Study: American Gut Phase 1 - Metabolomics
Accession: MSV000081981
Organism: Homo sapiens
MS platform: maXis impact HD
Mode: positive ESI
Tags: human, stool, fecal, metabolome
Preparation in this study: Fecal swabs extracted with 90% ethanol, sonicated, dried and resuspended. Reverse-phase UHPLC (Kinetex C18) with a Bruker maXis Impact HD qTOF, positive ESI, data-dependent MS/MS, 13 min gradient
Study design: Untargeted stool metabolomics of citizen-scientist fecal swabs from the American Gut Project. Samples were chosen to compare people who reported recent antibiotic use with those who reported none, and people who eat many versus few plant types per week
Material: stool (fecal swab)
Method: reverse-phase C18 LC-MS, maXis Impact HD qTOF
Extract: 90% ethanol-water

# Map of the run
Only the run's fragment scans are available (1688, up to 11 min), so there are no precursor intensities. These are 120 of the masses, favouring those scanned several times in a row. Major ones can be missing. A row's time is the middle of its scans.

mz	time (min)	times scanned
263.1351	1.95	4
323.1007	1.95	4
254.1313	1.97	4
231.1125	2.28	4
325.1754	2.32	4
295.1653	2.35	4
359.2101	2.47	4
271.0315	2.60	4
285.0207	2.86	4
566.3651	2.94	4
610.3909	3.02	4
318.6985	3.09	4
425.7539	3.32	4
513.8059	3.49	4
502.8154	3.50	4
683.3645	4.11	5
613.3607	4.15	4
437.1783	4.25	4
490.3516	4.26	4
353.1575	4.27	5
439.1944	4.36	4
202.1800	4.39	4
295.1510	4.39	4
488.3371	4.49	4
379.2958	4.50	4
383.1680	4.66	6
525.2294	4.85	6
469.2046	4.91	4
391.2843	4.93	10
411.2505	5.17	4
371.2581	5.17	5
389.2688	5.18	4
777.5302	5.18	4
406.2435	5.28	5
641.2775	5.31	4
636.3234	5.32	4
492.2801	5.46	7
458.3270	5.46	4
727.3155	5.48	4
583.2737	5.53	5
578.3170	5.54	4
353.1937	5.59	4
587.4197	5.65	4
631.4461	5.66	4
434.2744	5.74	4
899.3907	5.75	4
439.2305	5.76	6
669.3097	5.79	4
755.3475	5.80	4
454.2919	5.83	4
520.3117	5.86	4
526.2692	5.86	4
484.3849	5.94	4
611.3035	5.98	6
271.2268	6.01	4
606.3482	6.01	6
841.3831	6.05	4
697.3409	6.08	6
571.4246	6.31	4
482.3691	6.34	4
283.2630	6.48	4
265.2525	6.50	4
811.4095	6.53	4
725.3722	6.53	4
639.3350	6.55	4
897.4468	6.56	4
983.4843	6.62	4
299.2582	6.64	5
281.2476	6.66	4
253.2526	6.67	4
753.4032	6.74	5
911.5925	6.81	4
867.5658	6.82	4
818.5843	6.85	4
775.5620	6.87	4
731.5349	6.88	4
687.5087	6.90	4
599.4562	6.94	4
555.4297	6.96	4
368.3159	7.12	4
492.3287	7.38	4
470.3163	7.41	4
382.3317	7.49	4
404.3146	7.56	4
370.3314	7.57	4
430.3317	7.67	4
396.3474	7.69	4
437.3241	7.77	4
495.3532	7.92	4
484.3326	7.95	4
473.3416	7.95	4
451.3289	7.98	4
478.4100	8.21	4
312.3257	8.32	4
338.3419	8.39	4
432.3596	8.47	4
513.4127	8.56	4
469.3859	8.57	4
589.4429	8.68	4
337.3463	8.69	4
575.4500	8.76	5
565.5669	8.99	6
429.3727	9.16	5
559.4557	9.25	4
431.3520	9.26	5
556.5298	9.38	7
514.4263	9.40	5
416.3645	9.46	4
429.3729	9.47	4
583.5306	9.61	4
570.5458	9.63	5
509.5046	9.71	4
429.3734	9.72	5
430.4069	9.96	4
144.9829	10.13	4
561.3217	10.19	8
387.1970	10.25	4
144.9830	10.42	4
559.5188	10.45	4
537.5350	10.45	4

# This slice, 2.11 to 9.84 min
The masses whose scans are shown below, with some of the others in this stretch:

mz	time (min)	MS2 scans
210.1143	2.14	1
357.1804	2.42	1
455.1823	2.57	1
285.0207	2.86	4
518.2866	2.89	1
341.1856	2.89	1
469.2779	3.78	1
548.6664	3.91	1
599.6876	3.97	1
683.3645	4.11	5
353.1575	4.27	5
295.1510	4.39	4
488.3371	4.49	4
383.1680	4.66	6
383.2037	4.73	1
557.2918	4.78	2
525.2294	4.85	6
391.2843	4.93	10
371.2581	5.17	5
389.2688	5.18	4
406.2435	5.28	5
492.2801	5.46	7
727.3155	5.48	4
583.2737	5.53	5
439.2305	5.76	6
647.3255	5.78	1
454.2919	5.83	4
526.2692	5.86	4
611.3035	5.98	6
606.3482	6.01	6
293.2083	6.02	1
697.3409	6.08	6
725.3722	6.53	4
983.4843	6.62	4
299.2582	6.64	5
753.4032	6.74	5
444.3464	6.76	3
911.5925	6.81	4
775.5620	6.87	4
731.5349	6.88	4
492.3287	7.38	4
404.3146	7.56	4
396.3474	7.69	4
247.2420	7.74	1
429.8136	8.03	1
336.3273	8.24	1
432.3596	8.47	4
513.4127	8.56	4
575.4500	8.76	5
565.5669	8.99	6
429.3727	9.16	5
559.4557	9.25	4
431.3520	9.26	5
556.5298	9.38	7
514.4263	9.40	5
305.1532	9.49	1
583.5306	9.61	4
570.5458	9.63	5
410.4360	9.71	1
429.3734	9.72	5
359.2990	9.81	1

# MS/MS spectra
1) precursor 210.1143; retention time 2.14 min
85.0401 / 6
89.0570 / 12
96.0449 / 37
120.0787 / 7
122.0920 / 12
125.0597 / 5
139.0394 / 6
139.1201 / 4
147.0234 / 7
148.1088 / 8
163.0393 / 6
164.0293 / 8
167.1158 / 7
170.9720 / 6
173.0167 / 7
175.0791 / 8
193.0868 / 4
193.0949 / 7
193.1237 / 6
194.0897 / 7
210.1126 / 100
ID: Losses from the precursor: NH3 to 193.0868. By mass alone: 139.0394 C7H7O3+, 125.0597 C7H9O2+, 96.0449 C5H6NO+. No formula scored well. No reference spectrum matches.

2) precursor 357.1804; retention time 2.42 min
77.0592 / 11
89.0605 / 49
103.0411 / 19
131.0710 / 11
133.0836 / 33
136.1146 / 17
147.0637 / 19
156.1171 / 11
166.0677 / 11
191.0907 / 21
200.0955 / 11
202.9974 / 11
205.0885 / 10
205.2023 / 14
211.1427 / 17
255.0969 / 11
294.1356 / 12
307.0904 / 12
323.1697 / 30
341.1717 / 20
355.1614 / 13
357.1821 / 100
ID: By mass alone: 131.0710 C6H11O3+, 77.0592 C3H9O2+. No formula scored well. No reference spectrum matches.

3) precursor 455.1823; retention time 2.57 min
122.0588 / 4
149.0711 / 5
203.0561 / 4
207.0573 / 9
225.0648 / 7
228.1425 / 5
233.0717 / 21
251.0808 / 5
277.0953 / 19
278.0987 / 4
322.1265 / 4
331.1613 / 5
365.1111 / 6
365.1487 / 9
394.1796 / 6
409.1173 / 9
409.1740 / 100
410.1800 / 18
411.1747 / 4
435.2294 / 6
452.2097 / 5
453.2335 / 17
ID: Tentative composition C24H27N2O7+. A better scan would help confirm this. Estimated probability 0.73.
Assigned peaks:
122.0588 = C7H8NO+
149.0711 = C8H9N2O+
225.0648 = C13H9N2O2+
233.0717 = C15H9N2O+
251.0808 = C15H11N2O2+
277.0953 = C17H13N2O2+
322.1265 = C16H20NO6+
365.1111 = C20H17N2O5+ loss of C4H10O2
365.1487 = C21H21N2O4+ loss of C3H6O3
409.1740 = C23H25N2O5+ loss of CH2O2

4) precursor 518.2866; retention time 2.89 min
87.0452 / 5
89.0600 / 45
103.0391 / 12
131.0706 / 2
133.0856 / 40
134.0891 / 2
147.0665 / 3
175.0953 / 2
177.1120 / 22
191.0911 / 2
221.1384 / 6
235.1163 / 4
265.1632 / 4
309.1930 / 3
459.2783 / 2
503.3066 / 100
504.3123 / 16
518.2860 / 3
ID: By mass alone: 103.0391 C4H7O3+, 89.0600 C4H9O2+. No formula scored well. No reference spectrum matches.

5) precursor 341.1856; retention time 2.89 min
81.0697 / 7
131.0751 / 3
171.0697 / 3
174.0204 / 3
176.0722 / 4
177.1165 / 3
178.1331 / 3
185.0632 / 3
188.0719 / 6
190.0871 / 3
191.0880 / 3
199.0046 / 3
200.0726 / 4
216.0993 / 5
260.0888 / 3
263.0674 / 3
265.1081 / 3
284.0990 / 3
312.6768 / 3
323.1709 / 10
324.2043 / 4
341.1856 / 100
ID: Tentative composition C20H25N2O3+.

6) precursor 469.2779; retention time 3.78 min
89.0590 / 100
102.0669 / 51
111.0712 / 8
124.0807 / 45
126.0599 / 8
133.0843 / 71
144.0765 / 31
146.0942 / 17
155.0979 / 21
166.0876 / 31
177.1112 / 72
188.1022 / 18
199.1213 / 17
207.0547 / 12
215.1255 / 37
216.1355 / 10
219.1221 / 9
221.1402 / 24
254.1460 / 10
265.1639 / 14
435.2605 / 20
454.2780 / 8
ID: Tentative composition C25H41O8+. A better scan would help confirm this.

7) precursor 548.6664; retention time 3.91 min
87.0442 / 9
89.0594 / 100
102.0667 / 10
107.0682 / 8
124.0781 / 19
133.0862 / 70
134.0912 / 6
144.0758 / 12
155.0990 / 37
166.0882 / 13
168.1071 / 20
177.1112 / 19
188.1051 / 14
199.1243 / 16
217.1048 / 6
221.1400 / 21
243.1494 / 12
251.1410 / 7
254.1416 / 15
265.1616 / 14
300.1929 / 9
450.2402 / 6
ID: By mass alone: 144.0758 C5H10N3O2+, 89.0594 C4H9O2+, 87.0442 C4H7O2+. No formula scored well. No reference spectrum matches.

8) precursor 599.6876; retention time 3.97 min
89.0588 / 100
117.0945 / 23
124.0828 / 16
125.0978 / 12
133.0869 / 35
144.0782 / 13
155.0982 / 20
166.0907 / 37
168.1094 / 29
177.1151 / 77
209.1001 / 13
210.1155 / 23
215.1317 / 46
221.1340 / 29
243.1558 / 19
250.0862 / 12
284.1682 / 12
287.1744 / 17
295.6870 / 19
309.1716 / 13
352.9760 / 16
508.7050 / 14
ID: By mass alone: 89.0588 C4H9O2+. No formula scored well. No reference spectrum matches.

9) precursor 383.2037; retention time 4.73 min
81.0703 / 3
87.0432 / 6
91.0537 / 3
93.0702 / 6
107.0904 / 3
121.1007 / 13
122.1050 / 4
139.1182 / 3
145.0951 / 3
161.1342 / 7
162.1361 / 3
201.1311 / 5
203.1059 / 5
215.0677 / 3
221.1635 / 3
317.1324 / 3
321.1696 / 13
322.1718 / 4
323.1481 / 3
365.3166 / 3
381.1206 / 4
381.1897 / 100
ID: By mass alone: 121.1007 C9H13+, 93.0702 C7H9+, 87.0432 C4H7O2+. No formula scored well. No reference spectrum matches.

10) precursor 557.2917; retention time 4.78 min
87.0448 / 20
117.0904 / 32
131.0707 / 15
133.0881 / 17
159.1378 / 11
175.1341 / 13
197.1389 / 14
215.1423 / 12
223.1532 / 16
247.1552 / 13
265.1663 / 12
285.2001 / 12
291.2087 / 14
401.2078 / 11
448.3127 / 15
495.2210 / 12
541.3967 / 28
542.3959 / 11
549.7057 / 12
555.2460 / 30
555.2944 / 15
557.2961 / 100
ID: By mass alone: 131.0707 C6H11O3+, 87.0448 C4H7O2+. No formula scored well. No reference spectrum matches.

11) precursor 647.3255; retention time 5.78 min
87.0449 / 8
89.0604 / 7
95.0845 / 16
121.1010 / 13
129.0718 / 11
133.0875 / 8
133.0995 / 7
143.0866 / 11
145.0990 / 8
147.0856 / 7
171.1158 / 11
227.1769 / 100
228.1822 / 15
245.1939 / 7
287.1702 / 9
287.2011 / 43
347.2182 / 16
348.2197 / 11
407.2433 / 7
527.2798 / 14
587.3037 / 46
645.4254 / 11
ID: Tentative composition C31H51O14+. This ion alone may not settle the call.

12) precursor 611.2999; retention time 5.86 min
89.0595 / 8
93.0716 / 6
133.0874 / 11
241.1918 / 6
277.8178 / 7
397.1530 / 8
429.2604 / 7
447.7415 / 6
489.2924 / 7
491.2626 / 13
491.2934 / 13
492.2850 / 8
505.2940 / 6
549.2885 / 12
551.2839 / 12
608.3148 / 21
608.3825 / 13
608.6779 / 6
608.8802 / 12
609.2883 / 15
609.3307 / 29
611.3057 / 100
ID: Tentative composition C29H48NaO12+. A better scan would help confirm this.

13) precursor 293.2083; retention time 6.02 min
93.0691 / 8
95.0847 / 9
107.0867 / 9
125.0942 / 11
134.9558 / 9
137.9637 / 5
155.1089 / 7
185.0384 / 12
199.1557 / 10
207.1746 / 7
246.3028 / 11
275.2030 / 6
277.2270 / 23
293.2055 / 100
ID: By mass alone: 95.0847 C7H11+, 93.0691 C7H9+. No formula scored well. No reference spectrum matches.

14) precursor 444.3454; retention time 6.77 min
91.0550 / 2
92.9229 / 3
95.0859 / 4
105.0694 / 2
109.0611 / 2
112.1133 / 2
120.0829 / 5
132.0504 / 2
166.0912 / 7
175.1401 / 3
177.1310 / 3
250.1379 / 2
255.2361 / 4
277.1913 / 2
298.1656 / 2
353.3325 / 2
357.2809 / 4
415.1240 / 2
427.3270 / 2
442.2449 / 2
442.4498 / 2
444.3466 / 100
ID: Tentative composition C28H46NO3+. A better scan would help confirm this.

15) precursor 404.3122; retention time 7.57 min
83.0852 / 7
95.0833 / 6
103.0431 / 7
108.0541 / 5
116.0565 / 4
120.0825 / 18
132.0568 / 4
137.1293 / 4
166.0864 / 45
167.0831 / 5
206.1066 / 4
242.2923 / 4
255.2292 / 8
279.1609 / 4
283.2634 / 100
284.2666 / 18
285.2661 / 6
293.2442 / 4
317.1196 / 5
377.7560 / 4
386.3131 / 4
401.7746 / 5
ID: Tentative composition C23H43NNaO3+. This ion alone may not settle the call. Estimated probability 0.54.
Assigned peaks:
83.0852 = C6H11+
166.0864 = C9H12NO2+
283.2634 = C18H35O2+
293.2442 = C17H34NaO2+

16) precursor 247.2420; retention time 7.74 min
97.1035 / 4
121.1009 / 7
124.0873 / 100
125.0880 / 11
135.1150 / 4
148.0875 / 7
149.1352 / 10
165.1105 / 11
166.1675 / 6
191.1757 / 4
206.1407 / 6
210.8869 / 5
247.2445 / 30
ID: Tentative composition C18H31+. A better scan would help confirm this. Much of the strong signal is not assigned to this ion.

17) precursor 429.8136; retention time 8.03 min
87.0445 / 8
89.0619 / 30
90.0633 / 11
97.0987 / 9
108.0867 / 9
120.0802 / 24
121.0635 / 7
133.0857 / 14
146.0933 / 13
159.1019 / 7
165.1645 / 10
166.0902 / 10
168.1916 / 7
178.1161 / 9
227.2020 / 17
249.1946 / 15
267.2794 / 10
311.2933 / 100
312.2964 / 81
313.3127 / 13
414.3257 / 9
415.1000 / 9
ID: By mass alone: 165.1645 C12H21+, 159.1019 C8H15O3+, 120.0802 C8H10N+, 87.0445 C4H7O2+. No formula scored well. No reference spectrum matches.

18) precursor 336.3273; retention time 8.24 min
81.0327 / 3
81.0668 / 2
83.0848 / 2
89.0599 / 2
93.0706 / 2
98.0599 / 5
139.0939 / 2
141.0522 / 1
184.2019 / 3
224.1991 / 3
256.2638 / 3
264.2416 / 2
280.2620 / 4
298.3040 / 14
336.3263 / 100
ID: By mass alone: 93.0706 C7H9+, 89.0599 C4H9O2+, 83.0848 C6H11+. No formula scored well. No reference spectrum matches.

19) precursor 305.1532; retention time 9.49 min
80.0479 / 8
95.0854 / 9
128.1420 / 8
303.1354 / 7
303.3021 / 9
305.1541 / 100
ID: Tentative composition C16H22ClN4+. A better scan would help confirm this.

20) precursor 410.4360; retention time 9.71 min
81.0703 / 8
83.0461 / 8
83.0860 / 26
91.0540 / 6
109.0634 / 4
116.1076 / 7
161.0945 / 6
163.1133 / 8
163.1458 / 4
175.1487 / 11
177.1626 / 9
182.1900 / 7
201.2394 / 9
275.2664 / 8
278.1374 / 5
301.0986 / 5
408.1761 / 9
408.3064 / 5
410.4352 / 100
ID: Candidate ion formulas, none certain: C27H56NO+, score 0.54. If right, neutral C27H55NO, [M+H]+. Assuming C27H56NO+: peaks explained: 182.1900 C12H24N+, 177.1626 C13H21+, 116.1076 C6H14NO+, 83.0860 C6H11+, 81.0703 C6H9+. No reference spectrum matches.

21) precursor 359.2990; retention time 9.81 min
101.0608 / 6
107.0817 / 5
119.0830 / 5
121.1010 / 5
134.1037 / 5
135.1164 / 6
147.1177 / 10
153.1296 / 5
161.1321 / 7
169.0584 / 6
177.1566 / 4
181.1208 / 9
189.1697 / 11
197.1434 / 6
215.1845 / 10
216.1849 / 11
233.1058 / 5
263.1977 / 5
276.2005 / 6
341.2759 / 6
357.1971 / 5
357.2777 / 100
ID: By mass alone: 135.1164 C10H15+. No formula scored well. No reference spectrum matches.

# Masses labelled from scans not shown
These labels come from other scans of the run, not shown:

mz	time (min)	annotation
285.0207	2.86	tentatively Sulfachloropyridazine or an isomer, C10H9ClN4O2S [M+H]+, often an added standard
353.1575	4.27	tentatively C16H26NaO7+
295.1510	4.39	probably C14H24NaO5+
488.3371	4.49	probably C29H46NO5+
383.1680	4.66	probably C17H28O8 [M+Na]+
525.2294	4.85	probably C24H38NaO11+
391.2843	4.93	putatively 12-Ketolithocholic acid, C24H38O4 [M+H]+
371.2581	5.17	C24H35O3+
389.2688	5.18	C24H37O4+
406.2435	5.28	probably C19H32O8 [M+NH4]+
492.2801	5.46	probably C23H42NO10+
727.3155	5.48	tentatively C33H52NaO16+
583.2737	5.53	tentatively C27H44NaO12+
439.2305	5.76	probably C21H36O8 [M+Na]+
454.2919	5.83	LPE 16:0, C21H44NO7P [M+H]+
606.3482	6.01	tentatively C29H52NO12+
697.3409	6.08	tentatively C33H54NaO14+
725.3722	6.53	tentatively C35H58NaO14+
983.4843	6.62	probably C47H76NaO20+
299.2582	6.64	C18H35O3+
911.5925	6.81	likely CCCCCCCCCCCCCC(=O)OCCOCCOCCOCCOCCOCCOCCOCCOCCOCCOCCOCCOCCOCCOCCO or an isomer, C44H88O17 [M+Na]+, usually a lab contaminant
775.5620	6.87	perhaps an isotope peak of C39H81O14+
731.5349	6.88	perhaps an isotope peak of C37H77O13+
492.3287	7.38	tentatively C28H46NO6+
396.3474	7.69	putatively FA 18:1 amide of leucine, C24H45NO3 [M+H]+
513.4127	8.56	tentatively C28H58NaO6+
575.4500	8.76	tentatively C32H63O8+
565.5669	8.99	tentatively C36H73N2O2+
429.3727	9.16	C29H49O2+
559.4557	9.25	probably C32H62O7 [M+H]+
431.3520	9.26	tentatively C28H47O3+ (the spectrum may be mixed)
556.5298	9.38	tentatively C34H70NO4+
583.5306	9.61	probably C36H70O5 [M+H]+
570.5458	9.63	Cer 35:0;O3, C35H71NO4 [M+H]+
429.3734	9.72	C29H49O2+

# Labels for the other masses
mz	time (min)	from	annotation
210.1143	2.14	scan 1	unlabelled
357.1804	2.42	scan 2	unlabelled
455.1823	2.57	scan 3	tentatively C24H27N2O7+
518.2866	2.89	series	probably an ethoxylated polymer, in a series 44.026 Da apart in neutral mass
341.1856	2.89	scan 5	tentatively C20H25N2O3+
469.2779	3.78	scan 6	tentatively C25H41O8+
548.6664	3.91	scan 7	unlabelled
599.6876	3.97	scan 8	unlabelled
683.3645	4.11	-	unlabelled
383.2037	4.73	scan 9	unlabelled
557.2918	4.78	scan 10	unlabelled
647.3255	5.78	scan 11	tentatively C31H51O14+
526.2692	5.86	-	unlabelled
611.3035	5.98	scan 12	tentatively C29H48NaO12+
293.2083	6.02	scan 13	unlabelled
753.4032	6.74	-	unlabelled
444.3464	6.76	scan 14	tentatively C28H46NO3+
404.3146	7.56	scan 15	tentatively C23H43NNaO3+
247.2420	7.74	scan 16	tentatively C18H31+ (the spectrum may be mixed)
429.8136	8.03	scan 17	unlabelled
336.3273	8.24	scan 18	unlabelled
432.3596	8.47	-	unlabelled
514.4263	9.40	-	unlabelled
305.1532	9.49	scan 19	tentatively C16H22ClN4+
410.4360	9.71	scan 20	unlabelled
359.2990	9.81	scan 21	unlabelled